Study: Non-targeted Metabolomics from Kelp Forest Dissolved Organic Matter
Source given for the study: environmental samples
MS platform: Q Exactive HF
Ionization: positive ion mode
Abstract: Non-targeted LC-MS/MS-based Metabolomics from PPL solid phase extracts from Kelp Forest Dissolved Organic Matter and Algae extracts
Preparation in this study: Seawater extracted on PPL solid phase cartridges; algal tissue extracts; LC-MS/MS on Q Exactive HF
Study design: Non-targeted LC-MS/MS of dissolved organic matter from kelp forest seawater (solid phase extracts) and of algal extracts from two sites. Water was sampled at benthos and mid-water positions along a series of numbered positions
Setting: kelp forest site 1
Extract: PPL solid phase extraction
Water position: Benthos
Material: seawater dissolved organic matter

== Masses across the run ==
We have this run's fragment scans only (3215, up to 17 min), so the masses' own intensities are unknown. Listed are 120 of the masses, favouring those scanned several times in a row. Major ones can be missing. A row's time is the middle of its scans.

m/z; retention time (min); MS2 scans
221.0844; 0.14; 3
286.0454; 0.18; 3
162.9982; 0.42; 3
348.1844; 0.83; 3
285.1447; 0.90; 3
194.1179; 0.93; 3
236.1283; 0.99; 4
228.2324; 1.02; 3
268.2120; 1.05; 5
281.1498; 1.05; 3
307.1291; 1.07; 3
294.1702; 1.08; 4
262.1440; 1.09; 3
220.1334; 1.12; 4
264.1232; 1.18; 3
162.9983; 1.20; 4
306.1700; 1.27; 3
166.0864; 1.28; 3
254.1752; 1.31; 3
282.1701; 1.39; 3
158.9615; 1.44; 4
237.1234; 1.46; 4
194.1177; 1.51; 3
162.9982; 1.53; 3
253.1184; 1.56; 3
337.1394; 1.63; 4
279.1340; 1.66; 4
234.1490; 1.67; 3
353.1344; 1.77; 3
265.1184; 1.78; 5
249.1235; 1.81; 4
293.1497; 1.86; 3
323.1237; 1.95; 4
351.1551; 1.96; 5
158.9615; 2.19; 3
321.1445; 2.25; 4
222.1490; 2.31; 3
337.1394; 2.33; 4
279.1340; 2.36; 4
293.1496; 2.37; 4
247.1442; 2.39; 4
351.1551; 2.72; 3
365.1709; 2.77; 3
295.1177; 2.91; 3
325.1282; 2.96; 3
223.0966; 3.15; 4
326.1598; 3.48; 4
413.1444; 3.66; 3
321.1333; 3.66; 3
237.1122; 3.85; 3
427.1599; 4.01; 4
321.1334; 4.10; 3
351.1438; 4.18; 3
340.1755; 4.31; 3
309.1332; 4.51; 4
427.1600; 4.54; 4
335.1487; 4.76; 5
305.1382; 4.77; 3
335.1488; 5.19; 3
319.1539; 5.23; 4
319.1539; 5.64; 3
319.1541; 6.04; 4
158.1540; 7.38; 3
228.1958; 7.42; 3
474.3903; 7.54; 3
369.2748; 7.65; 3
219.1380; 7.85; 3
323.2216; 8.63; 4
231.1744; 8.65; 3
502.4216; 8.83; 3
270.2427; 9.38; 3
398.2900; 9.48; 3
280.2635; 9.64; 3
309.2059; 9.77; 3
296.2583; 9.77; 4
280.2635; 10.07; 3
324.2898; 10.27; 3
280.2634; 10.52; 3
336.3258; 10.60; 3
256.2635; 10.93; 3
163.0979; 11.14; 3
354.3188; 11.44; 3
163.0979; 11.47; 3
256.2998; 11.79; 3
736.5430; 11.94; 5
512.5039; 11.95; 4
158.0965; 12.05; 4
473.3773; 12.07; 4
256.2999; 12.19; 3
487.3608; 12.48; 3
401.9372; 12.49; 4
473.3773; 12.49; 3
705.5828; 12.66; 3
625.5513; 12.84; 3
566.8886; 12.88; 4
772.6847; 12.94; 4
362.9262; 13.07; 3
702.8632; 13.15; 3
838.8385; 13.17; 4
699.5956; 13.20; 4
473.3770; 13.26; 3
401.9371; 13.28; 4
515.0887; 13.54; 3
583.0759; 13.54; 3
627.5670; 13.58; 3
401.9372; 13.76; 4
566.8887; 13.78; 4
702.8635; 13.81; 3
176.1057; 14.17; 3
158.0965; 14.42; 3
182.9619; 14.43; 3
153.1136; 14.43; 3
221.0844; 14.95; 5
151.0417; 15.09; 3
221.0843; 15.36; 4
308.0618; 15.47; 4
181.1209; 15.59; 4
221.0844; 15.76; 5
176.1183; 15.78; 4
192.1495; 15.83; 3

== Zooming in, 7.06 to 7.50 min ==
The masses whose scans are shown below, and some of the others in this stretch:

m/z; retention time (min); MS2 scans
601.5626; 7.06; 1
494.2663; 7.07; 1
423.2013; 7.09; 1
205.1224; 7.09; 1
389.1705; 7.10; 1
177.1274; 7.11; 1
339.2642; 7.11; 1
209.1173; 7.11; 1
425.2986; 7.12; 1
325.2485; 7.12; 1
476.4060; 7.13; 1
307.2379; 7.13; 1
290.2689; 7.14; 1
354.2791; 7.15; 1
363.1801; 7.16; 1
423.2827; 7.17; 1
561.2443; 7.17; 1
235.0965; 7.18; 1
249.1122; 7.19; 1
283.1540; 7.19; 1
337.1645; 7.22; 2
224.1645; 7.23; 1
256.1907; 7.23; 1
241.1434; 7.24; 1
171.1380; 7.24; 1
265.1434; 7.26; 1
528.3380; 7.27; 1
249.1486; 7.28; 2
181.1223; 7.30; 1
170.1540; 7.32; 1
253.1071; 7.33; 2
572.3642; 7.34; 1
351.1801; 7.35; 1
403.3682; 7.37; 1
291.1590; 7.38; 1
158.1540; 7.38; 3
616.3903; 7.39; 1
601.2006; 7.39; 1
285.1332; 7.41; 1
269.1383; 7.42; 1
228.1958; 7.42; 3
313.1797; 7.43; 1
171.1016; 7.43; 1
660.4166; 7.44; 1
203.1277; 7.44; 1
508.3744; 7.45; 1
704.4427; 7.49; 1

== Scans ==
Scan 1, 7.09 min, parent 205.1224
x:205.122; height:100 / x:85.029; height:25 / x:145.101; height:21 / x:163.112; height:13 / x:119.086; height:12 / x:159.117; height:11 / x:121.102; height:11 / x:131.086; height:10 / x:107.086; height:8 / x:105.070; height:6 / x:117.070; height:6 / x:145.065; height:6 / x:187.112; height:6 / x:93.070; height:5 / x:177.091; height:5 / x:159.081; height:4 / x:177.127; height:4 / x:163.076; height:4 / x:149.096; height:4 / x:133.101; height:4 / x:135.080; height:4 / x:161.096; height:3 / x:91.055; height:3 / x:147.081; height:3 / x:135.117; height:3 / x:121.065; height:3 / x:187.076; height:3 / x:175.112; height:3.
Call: Composition C13H17O2+; not identified further.
Fragment ions: m/z 85.029 C4H5O2+; m/z 91.055 C7H7+; m/z 93.070 C7H9+; m/z 105.070 C8H9+; m/z 107.086 C8H11+ (C5H6O2 lost); m/z 117.070 C9H9+ (C4H8O2 lost); m/z 119.086 C9H11+ (C4H6O2 lost); m/z 121.065 C8H9O+ (C5H8O lost); m/z 121.102 C9H13+ (C4H4O2 lost); m/z 131.086 C10H11+ (C3H6O2 lost); m/z 133.101 C10H13+ (C3H4O2 lost); m/z 135.080 C9H11O+ (C4H6O lost); m/z 135.117 C10H15+ (C3H2O2 lost); m/z 145.065 C10H9O+ (C3H8O lost); m/z 145.101 C11H13+ (C2H4O2 lost); m/z 147.081 C10H11O+ (C3H6O lost); m/z 149.096 C10H13O+ (C3H4O lost); m/z 159.081 C11H11O+ (C2H6O lost); m/z 159.117 C12H15+ (CH2O2 lost); m/z 161.096 C11H13O+ (C2H4O lost); m/z 163.076 C10H11O2+ (C3H6 lost); m/z 163.112 C11H15O+ (C2H2O lost); m/z 175.112 C12H15O+ (CH2O lost); m/z 177.091 C11H13O2+ (C2H4 lost); m/z 177.127 C12H17O+ (CO lost); m/z 187.112 C13H15O+ (H2O lost); m/z 205.122 C13H17O2+ precursor

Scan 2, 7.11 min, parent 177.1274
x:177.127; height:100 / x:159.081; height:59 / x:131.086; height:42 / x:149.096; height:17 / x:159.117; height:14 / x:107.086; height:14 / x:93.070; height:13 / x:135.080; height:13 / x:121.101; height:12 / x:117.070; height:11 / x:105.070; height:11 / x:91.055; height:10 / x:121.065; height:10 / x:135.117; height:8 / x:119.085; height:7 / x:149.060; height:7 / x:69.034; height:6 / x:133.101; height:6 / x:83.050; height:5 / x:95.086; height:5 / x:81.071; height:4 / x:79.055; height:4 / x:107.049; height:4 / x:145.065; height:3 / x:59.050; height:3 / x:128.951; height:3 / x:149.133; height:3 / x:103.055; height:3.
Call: Composition C12H17O+; not identified further.
Fragment ions: m/z 59.050 C3H7O+; m/z 69.034 C4H5O+; m/z 79.055 C6H7+ (C6H10O lost); m/z 81.071 C6H9+ (C6H8O lost); m/z 83.050 C5H7O+ (C7H10 lost); m/z 91.055 C7H7+ (C5H10O lost); m/z 93.070 C7H9+ (C5H8O lost); m/z 95.086 C7H11+ (C5H6O lost); m/z 103.055 C8H7+ (C4H10O lost); m/z 105.070 C8H9+ (C4H8O lost); m/z 107.049 C7H7O+ (C5H10 lost); m/z 107.086 C8H11+ (C4H6O lost); m/z 117.070 C9H9+ (C3H8O lost); m/z 119.085 C9H11+ (C3H6O lost); m/z 121.065 C8H9O+ (C4H8 lost); m/z 121.101 C9H13+ (C3H4O lost); m/z 131.086 C10H11+ (C2H6O lost); m/z 133.101 C10H13+ (C2H4O lost); m/z 135.080 C9H11O+ (C3H6 lost); m/z 135.117 C10H15+ (C2H2O lost); m/z 149.096 C10H13O+ (C2H4 lost); m/z 149.133 C11H17+ (CO lost); m/z 159.117 C12H15+ (H2O lost); m/z 177.127 C12H17O+ precursor

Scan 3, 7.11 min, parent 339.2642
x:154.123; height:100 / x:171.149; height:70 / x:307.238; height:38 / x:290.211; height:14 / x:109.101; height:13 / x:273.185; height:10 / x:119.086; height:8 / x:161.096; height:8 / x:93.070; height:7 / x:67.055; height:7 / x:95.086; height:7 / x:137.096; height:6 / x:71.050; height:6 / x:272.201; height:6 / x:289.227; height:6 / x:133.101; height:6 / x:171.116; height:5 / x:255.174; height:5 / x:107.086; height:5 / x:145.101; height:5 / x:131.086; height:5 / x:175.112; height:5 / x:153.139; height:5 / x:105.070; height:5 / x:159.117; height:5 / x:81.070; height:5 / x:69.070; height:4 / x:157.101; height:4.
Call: Ion formula probably C19H35N2O3+.
Fragment ions: m/z 67.055 C5H7+; m/z 69.070 C5H9+; m/z 71.050 C4H7O+; m/z 81.070 C6H9+; m/z 93.070 C7H9+; m/z 95.086 C7H11+; m/z 105.070 C8H9+; m/z 107.086 C8H11+; m/z 109.101 C8H13+; m/z 119.086 C9H11+; m/z 131.086 C10H11+; m/z 133.101 C10H13+; m/z 137.096 C9H13O+; m/z 145.101 C11H13+; m/z 153.139 C9H17N2+; m/z 154.123 C9H16NO+; m/z 157.101 C12H13+; m/z 159.117 C12H15+; m/z 161.096 C11H13O+; m/z 171.149 C9H19N2O+; m/z 175.112 C12H15O+; m/z 289.227 C18H29N2O+

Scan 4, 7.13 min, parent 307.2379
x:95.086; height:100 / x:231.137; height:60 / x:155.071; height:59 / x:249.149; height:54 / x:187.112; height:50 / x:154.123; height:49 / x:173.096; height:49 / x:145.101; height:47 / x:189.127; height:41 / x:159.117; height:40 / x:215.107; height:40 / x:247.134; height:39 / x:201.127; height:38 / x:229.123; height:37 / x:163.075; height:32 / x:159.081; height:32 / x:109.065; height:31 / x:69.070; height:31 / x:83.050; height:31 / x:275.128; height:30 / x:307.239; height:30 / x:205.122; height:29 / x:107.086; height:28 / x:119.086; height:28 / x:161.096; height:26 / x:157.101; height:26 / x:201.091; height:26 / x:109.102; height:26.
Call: Ion formula probably C18H31N2O2+.
Fragment ions: m/z 69.070 C5H9+; m/z 83.050 C5H7O+; m/z 95.086 C7H11+; m/z 107.086 C8H11+; m/z 109.065 C7H9O+; m/z 109.102 C8H13+; m/z 119.086 C9H11+; m/z 145.101 C11H13+; m/z 154.123 C9H16NO+; m/z 157.101 C12H13+; m/z 159.081 C11H11O+; m/z 159.117 C12H15+; m/z 161.096 C11H13O+; m/z 163.075 C10H11O2+; m/z 189.127 C13H17O+; m/z 205.122 C13H17O2+; m/z 307.239 C18H31N2O2+ precursor

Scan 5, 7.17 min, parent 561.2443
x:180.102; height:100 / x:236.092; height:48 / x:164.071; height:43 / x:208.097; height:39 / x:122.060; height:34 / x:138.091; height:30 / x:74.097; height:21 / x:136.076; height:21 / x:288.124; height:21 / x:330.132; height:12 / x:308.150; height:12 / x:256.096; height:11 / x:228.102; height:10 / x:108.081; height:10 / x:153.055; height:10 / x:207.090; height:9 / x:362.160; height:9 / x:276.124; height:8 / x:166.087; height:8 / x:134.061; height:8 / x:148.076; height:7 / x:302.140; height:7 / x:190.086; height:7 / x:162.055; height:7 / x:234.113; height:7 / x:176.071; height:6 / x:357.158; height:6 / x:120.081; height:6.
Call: Ranked ion formulas (unconfirmed): C28H37N2O10+ 0.90. If right, neutral C28H36N2O10, [M+H]+. Assuming C28H37N2O10+: fragment formulas: 362.160 C19H24NO6+, 308.150 C16H22NO5+, 302.140 C17H20NO4+, 288.124 C16H18NO4+, 276.124 C15H18NO4+, 236.092 C12H14NO4+, 234.113 C13H16NO3+, 228.102 C14H14NO2+, 208.097 C11H14NO3+, 190.086 C11H12NO2+, 180.102 C10H14NO2+, 176.071 C10H10NO2+, 166.087 C9H12NO2+, 164.071 C9H10NO2+, 162.055 C9H8NO2+, 153.055 C8H9O3+, 148.076 C9H10NO+, 138.091 C8H12NO+, 136.076 C8H10NO+, 134.061 C8H8NO+, 122.060 C7H8NO+, 120.081 C8H10N+, 108.081 C7H10N+, 74.097 C4H12N+. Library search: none.

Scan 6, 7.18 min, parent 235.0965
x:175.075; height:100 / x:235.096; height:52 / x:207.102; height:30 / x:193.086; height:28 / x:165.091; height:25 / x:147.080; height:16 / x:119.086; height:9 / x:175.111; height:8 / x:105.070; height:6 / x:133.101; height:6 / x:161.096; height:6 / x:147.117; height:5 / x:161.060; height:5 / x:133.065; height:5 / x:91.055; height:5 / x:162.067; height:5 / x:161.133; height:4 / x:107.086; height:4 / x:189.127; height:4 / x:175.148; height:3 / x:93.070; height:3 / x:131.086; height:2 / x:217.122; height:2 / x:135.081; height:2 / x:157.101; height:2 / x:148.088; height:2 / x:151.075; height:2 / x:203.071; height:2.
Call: Composition C13H15O4+; not identified further.
Fragment ions: m/z 91.055 C7H7+; m/z 105.070 C8H9+; m/z 119.086 C9H11+; m/z 133.065 C9H9O+; m/z 133.101 C10H13+; m/z 147.080 C10H11O+ (C3H4O3 lost); m/z 147.117 C11H15+ (C2O4 lost); m/z 161.060 C10H9O2+ (C3H6O2 lost); m/z 161.096 C11H13O+ (C2H2O3 lost); m/z 165.091 C10H13O2+ (C3H2O2 lost); m/z 175.075 C11H11O2+ (C2H4O2 lost); m/z 193.086 C11H13O3+ (C2H2O lost); m/z 207.102 C12H15O3+ (CO lost); m/z 235.096 C13H15O4+ precursor

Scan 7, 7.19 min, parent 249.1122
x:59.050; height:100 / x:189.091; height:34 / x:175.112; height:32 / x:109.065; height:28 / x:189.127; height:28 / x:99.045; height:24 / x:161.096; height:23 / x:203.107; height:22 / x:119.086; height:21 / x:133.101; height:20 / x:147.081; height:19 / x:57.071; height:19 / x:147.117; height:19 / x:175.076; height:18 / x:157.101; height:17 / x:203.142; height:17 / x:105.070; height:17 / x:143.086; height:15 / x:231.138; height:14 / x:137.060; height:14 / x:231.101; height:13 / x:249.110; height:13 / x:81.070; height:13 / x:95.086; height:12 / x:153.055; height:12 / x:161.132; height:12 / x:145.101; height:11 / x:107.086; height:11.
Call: Composition C14H17O4+; not identified further.
Fragment ions: m/z 57.071 C4H9+; m/z 59.050 C3H7O+; m/z 81.070 C6H9+; m/z 95.086 C7H11+; m/z 99.045 C5H7O2+; m/z 105.070 C8H9+; m/z 107.086 C8H11+; m/z 109.065 C7H9O+; m/z 119.086 C9H11+; m/z 133.101 C10H13+; m/z 137.060 C8H9O2+; m/z 143.086 C11H11+; m/z 145.101 C11H13+; m/z 147.081 C10H11O+; m/z 147.117 C11H15+; m/z 153.055 C8H9O3+ (C6H8O lost); m/z 157.101 C12H13+ (C2H4O4 lost); m/z 161.096 C11H13O+ (C3H4O3 lost); m/z 175.076 C11H11O2+ (C3H6O2 lost); m/z 175.112 C12H15O+ (C2H2O3 lost); m/z 189.091 C12H13O2+ (C2H4O2 lost); m/z 203.107 C13H15O2+ (CH2O2 lost); m/z 249.110 C14H17O4+ precursor

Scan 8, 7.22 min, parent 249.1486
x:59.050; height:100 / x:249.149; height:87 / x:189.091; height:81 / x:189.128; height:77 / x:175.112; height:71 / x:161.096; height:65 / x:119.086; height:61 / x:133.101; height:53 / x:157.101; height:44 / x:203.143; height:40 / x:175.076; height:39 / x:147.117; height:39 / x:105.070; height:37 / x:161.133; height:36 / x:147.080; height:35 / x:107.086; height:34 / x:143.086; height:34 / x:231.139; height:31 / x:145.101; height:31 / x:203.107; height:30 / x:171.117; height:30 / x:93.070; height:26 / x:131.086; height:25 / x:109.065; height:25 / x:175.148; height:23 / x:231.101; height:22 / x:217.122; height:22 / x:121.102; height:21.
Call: Likely formula C15H20O3 ([M+H]+, ion C15H21O3+).
Fragment ions: m/z 59.050 C3H7O+; m/z 93.070 C7H9+; m/z 105.070 C8H9+; m/z 107.086 C8H11+; m/z 109.065 C7H9O+; m/z 119.086 C9H11+; m/z 121.102 C9H13+; m/z 131.086 C10H11+; m/z 133.101 C10H13+; m/z 143.086 C11H11+; m/z 145.101 C11H13+; m/z 147.080 C10H11O+; m/z 147.117 C11H15+; m/z 157.101 C12H13+ (C3H8O3 lost); m/z 161.096 C11H13O+ (C4H8O2 lost); m/z 161.133 C12H17+ (C3H4O3 lost); m/z 171.117 C13H15+ (C2H6O3 lost); m/z 175.076 C11H11O2+ (C4H10O lost); m/z 175.112 C12H15O+ (C3H6O2 lost); m/z 175.148 C13H19+ (C2H2O3 lost); m/z 189.091 C12H13O2+ (C3H8O lost); m/z 189.128 C13H17O+ (C2H4O2 lost); m/z 203.107 C13H15O2+ (C2H6O lost); m/z 203.143 C14H19O+ (CH2O2 lost); m/z 217.122 C14H17O2+ (CH4O lost); m/z 231.139 C15H19O2+ (H2O lost); m/z 249.149 C15H21O3+ precursor

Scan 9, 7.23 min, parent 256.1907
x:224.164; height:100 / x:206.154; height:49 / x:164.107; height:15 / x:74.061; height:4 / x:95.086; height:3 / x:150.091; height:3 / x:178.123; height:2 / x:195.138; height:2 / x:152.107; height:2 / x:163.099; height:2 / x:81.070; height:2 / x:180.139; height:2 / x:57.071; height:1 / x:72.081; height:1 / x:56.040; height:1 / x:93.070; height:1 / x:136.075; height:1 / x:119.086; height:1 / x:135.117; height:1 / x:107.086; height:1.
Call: Likely formula C14H25NO3 ([M+H]+, ion C14H26NO3+).
Fragment ions: m/z 74.061 C3H8NO+; m/z 206.154 C13H20NO+; m/z 224.164 C13H22NO2+ (CH4O lost)

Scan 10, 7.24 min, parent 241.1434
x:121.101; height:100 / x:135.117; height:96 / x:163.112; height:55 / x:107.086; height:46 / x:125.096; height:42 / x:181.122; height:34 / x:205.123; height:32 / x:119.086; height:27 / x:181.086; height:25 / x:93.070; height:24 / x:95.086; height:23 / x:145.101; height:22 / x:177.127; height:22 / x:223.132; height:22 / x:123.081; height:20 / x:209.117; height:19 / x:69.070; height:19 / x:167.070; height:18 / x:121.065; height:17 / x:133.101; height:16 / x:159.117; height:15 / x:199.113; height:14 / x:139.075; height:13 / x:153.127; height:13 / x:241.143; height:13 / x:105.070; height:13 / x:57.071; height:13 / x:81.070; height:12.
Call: Likely formula C13H20O4 ([M+H]+, ion C13H21O4+).
Fragment ions: m/z 57.071 C4H9+; m/z 69.070 C5H9+; m/z 81.070 C6H9+; m/z 93.070 C7H9+; m/z 95.086 C7H11+; m/z 105.070 C8H9+; m/z 107.086 C8H11+; m/z 119.086 C9H11+; m/z 121.065 C8H9O+; m/z 121.101 C9H13+; m/z 123.081 C8H11O+; m/z 125.096 C8H13O+; m/z 133.101 C10H13+; m/z 135.117 C10H15+; m/z 139.075 C8H11O2+; m/z 145.101 C11H13+; m/z 153.127 C10H17O+ (C3H4O3 lost); m/z 159.117 C12H15+; m/z 163.112 C11H15O+ (C2H6O3 lost); m/z 167.070 C9H11O3+ (C4H10O lost); m/z 177.127 C12H17O+ (CH2O2 + H2O lost); m/z 181.086 C10H13O3+ (C3H8O lost); m/z 205.123 C13H17O2+ (2 H2O lost); m/z 241.143 C13H21O4+ precursor

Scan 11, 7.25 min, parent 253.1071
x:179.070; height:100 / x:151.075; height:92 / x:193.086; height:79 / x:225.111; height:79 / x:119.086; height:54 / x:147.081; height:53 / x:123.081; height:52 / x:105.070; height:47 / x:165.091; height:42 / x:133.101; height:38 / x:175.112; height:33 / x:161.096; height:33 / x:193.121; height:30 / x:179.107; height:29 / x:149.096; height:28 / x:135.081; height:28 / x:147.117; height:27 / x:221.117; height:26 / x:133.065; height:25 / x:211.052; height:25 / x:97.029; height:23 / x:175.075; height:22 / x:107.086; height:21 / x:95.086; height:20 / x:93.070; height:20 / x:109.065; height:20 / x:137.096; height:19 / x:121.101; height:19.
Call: Composition C13H17O5+; not identified further.
Fragment ions: m/z 93.070 C7H9+; m/z 95.086 C7H11+; m/z 97.029 C5H5O2+; m/z 105.070 C8H9+; m/z 107.086 C8H11+; m/z 109.065 C7H9O+; m/z 119.086 C9H11+; m/z 121.101 C9H13+; m/z 123.081 C8H11O+; m/z 133.065 C9H9O+; m/z 133.101 C10H13+; m/z 135.081 C9H11O+; m/z 137.096 C9H13O+; m/z 147.081 C10H11O+; m/z 147.117 C11H15+; m/z 149.096 C10H13O+; m/z 151.075 C9H11O2+; m/z 161.096 C11H13O+ (C2H4O4 lost); m/z 165.091 C10H13O2+ (C3H4O3 lost); m/z 175.075 C11H11O2+ (C2H6O3 lost); m/z 175.112 C12H15O+ (CH2O4 lost); m/z 179.070 C10H11O3+ (C3H6O2 lost); m/z 179.107 C11H15O2+ (C2H2O3 lost); m/z 193.086 C11H13O3+ (C2H4O2 lost)

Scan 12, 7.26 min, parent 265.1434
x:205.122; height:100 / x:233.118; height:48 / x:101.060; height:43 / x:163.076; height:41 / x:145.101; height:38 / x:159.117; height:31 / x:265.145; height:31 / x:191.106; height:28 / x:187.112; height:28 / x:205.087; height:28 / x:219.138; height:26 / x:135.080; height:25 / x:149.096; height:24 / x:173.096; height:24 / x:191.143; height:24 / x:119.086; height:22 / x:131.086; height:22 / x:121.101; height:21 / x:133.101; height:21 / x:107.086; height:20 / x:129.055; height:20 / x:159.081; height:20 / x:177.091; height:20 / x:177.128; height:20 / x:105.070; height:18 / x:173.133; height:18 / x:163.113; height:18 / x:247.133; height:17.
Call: Composition C15H21O4+; not identified further.
Fragment ions: m/z 101.060 C5H9O2+; m/z 105.070 C8H9+; m/z 107.086 C8H11+; m/z 119.086 C9H11+; m/z 121.101 C9H13+; m/z 129.055 C6H9O3+; m/z 131.086 C10H11+; m/z 133.101 C10H13+; m/z 135.080 C9H11O+; m/z 145.101 C11H13+; m/z 149.096 C10H13O+; m/z 159.081 C11H11O+; m/z 159.117 C12H15+; m/z 163.076 C10H11O2+; m/z 163.113 C11H15O+; m/z 173.096 C12H13O+ (C3H8O3 lost); m/z 173.133 C13H17+ (C2H4O4 lost); m/z 177.091 C11H13O2+ (C4H8O2 lost); m/z 177.128 C12H17O+ (C3H4O3 lost); m/z 187.112 C13H15O+ (C2H6O3 lost); m/z 191.106 C12H15O2+ (C3H6O2 lost); m/z 191.143 C13H19O+ (C2H2O3 lost); m/z 205.087 C12H13O3+ (C3H8O lost); m/z 205.122 C13H17O2+ (C2H4O2 lost); m/z 219.138 C14H19O2+ (CH2O2 lost); m/z 233.118 C14H17O3+ (CH4O lost); m/z 247.133 C15H19O3+ (H2O lost); m/z 265.145 C15H21O4+ precursor

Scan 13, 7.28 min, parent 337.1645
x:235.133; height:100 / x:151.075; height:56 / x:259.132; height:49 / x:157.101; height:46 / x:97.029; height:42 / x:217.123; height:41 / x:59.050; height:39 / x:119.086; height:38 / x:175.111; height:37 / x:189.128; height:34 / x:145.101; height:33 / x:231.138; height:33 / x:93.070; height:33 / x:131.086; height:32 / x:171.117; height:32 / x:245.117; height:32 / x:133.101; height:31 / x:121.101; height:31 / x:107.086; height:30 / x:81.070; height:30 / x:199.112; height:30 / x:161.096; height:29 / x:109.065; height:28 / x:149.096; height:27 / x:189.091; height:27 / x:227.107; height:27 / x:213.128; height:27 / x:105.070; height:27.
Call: Composition C18H25O6+; not identified further.
Fragment ions: m/z 59.050 C3H7O+; m/z 81.070 C6H9+; m/z 93.070 C7H9+; m/z 97.029 C5H5O2+; m/z 105.070 C8H9+; m/z 107.086 C8H11+; m/z 109.065 C7H9O+; m/z 119.086 C9H11+; m/z 121.101 C9H13+; m/z 131.086 C10H11+; m/z 133.101 C10H13+; m/z 145.101 C11H13+; m/z 149.096 C10H13O+; m/z 151.075 C9H11O2+; m/z 157.101 C12H13+; m/z 161.096 C11H13O+; m/z 171.117 C13H15+; m/z 189.091 C12H13O2+; m/z 189.128 C13H17O+; m/z 199.112 C14H15O+; m/z 213.128 C15H17O+; m/z 217.123 C14H17O2+; m/z 227.107 C15H15O2+; m/z 235.133 C14H19O3+

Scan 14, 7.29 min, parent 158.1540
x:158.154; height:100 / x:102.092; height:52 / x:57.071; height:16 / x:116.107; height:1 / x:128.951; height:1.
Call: Likely formula C9H19NO ([M+H]+, ion C9H20NO+).
Fragment ions: m/z 57.071 C4H9+; m/z 102.092 C5H12NO+ (C4H8 lost); m/z 158.154 C9H20NO+ precursor

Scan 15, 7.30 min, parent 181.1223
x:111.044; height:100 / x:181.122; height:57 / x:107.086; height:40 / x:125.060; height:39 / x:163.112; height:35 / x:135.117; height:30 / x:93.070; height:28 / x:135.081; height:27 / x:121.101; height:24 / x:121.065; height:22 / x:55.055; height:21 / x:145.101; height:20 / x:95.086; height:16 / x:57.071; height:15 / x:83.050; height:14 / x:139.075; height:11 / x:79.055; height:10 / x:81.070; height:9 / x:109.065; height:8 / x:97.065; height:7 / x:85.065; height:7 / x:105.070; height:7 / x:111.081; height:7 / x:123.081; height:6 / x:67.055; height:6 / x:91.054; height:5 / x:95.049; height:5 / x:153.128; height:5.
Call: Composition C11H17O2+; not identified further.
Fragment ions: m/z 55.055 C4H7+; m/z 57.071 C4H9+; m/z 67.055 C5H7+; m/z 79.055 C6H7+; m/z 81.070 C6H9+; m/z 83.050 C5H7O+ (C6H10O lost); m/z 85.065 C5H9O+ (C6H8O lost); m/z 91.054 C7H7+ (C4H10O2 lost); m/z 93.070 C7H9+ (C4H8O2 lost); m/z 95.049 C6H7O+ (C5H10O lost); m/z 95.086 C7H11+ (C4H6O2 lost); m/z 97.065 C6H9O+ (C5H8O lost); m/z 105.070 C8H9+ (C3H8O2 lost); m/z 107.086 C8H11+ (C3H6O2 lost); m/z 109.065 C7H9O+ (C4H8O lost); m/z 111.044 C6H7O2+ (C5H10 lost); m/z 111.081 C7H11O+ (C4H6O lost); m/z 121.065 C8H9O+ (C3H8O lost); m/z 121.101 C9H13+ (C2H4O2 lost); m/z 123.081 C8H11O+ (C3H6O lost); m/z 125.060 C7H9O2+ (C4H8 lost); m/z 135.081 C9H11O+ (C2H6O lost); m/z 135.117 C10H15+ (CH2O2 lost); m/z 139.075 C8H11O2+ (C3H6 lost); m/z 145.101 C11H13+ (2 H2O lost); m/z 153.128 C10H17O+ (CO lost); m/z 163.112 C11H15O+ (H2O lost); m/z 181.122 C11H17O2+ precursor

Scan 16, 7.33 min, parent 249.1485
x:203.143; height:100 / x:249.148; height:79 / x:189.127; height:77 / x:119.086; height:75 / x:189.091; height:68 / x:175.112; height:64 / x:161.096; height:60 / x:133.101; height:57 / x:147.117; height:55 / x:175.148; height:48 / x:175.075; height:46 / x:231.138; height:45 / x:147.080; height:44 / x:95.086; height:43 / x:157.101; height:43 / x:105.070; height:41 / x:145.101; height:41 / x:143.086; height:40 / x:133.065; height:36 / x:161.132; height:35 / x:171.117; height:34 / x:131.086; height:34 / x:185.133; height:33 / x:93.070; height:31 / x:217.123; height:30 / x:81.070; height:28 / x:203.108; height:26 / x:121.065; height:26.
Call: Likely formula C15H20O3 ([M+H]+, ion C15H21O3+).
Fragment ions: m/z 81.070 C6H9+; m/z 93.070 C7H9+; m/z 95.086 C7H11+; m/z 105.070 C8H9+; m/z 119.086 C9H11+; m/z 121.065 C8H9O+; m/z 131.086 C10H11+; m/z 133.065 C9H9O+; m/z 133.101 C10H13+; m/z 143.086 C11H11+; m/z 145.101 C11H13+; m/z 147.080 C10H11O+; m/z 147.117 C11H15+; m/z 157.101 C12H13+ (C3H8O3 lost); m/z 161.096 C11H13O+ (C4H8O2 lost); m/z 161.132 C12H17+ (C3H4O3 lost); m/z 171.117 C13H15+ (C2H6O3 lost); m/z 175.075 C11H11O2+ (C4H10O lost); m/z 175.112 C12H15O+ (C3H6O2 lost); m/z 175.148 C13H19+ (C2H2O3 lost); m/z 185.133 C14H17+ (CH2O2 + H2O lost); m/z 189.091 C12H13O2+ (C3H8O lost); m/z 189.127 C13H17O+ (C2H4O2 lost); m/z 203.108 C13H15O2+ (C2H6O lost); m/z 203.143 C14H19O+ (CH2O2 lost); m/z 217.123 C14H17O2+ (CH4O lost); m/z 231.138 C15H19O2+ (H2O lost); m/z 249.148 C15H21O3+ precursor

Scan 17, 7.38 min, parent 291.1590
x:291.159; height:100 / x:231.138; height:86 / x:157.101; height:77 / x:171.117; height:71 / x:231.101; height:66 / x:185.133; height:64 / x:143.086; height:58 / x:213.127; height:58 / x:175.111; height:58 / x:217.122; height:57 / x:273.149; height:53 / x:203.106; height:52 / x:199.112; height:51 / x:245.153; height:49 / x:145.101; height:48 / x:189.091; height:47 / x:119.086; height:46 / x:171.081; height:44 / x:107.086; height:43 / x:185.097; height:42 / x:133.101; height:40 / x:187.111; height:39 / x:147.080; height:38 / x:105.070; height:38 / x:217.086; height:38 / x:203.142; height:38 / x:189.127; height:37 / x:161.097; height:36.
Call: Composition C17H23O4+; not identified further.
Fragment ions: m/z 105.070 C8H9+; m/z 107.086 C8H11+; m/z 119.086 C9H11+; m/z 133.101 C10H13+; m/z 143.086 C11H11+; m/z 145.101 C11H13+; m/z 147.080 C10H11O+; m/z 157.101 C12H13+; m/z 161.097 C11H13O+; m/z 171.081 C12H11O+; m/z 171.117 C13H15+; m/z 175.111 C12H15O+; m/z 185.097 C13H13O+; m/z 185.133 C14H17+; m/z 187.111 C13H15O+; m/z 189.091 C12H13O2+; m/z 189.127 C13H17O+; m/z 199.112 C14H15O+ (C3H8O3 lost); m/z 217.086 C13H13O3+ (C4H10O lost); m/z 217.122 C14H17O2+ (C3H6O2 lost); m/z 231.138 C15H19O2+ (C2H4O2 lost); m/z 273.149 C17H21O3+ (H2O lost); m/z 291.159 C17H23O4+ precursor

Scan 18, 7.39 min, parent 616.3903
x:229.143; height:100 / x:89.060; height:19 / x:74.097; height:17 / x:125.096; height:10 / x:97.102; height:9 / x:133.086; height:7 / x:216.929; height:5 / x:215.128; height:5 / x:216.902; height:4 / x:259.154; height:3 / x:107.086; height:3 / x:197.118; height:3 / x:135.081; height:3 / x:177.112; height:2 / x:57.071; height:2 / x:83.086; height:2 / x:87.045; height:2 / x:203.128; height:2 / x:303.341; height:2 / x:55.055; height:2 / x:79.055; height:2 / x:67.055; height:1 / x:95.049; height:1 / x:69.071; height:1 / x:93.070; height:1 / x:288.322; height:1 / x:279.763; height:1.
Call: Ion formula probably C28H58NO13+. This spectrum alone may not be enough to confirm it.
Fragment ions: m/z 89.060 C4H9O2+; m/z 97.102 C7H13+; m/z 125.096 C8H13O+; m/z 133.086 C6H13O3+; m/z 215.128 C11H19O4+; m/z 229.143 C12H21O4+

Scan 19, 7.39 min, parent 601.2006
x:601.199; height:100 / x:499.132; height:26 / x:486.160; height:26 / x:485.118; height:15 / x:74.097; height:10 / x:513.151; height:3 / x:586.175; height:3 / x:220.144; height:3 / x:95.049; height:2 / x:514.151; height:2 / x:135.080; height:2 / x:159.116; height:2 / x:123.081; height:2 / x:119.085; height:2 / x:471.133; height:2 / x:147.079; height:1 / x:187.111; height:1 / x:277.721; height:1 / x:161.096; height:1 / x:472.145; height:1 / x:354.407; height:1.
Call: Low-mass fragments fit 123.081 C8H11O+, 119.085 C9H11+, 95.049 C6H7O+. Formula: undetermined. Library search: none.

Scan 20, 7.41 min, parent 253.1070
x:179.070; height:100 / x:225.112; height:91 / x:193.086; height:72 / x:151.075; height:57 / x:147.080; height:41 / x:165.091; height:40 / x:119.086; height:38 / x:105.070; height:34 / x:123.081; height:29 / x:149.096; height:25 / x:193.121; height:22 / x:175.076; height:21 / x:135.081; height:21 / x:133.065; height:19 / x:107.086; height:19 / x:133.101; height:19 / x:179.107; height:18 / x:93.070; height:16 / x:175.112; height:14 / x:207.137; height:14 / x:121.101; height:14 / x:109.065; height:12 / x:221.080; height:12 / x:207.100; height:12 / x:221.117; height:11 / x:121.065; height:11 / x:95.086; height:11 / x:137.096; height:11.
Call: Composition C13H17O5+; not identified further.
Fragment ions: m/z 93.070 C7H9+; m/z 95.086 C7H11+; m/z 105.070 C8H9+; m/z 107.086 C8H11+; m/z 109.065 C7H9O+; m/z 119.086 C9H11+; m/z 121.065 C8H9O+; m/z 121.101 C9H13+; m/z 123.081 C8H11O+; m/z 133.065 C9H9O+; m/z 133.101 C10H13+; m/z 135.081 C9H11O+; m/z 137.096 C9H13O+; m/z 147.080 C10H11O+; m/z 149.096 C10H13O+; m/z 151.075 C9H11O2+; m/z 165.091 C10H13O2+ (C3H4O3 lost); m/z 175.076 C11H11O2+ (C2H6O3 lost); m/z 175.112 C12H15O+ (CH2O4 lost); m/z 179.070 C10H11O3+ (C3H6O2 lost); m/z 179.107 C11H15O2+ (C2H2O3 lost); m/z 193.086 C11H13O3+ (C2H4O2 lost); m/z 225.112 C12H17O4+ (CO lost)

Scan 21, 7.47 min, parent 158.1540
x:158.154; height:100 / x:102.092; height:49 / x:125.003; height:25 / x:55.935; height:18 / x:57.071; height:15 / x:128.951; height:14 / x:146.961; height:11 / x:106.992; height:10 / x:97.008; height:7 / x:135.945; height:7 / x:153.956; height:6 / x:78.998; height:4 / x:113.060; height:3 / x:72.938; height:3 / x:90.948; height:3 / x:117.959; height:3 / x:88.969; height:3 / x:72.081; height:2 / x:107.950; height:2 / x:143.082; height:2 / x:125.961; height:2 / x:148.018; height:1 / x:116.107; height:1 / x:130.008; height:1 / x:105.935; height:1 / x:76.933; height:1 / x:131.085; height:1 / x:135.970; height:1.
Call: Likely formula C9H19NO ([M+H]+, ion C9H20NO+).

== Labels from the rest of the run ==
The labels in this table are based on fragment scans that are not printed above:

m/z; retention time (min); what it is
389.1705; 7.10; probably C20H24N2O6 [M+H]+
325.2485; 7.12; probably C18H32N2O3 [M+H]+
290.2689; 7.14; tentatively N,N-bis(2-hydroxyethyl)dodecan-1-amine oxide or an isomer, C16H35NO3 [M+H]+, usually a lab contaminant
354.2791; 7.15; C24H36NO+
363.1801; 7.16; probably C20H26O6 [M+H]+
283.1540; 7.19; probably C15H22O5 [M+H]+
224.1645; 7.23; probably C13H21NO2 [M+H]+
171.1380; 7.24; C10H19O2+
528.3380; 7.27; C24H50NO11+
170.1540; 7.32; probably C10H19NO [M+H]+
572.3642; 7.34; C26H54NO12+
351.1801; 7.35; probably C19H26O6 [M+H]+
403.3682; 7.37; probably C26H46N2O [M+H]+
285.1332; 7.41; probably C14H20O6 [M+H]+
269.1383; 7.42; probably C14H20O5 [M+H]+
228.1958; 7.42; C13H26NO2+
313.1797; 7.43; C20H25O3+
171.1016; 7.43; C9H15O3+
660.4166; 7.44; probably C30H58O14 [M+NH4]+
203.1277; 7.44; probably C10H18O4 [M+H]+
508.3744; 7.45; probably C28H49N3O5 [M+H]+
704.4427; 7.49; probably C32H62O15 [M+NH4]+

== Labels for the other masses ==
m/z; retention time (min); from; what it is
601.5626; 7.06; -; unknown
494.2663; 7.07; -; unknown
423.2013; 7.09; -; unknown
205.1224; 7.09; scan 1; C13H17O2+
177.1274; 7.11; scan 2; C12H17O+
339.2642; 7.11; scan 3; tentatively C19H35N2O3+
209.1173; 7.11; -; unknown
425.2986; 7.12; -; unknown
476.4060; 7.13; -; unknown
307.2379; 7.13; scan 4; tentatively C18H31N2O2+
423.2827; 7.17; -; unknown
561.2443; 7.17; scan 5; unknown
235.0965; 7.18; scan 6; C13H15O4+
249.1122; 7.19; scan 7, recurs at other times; C14H17O4+ (perhaps background, or a peak's tail)
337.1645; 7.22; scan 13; C18H25O6+
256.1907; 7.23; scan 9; probably C14H25NO3 [M+H]+
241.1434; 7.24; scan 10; probably C13H20O4 [M+H]+
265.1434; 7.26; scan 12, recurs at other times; C15H21O4+ (perhaps background, or a peak's tail)
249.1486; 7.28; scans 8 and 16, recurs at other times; probably C15H20O3 [M+H]+ (perhaps background, or a peak's tail)
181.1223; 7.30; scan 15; C11H17O2+
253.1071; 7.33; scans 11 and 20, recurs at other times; C13H17O5+ (perhaps background, or a peak's tail)
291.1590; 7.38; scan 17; C17H23O4+
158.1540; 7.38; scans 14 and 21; probably C9H19NO [M+H]+
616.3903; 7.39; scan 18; tentatively C28H58NO13+
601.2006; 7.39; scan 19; unknown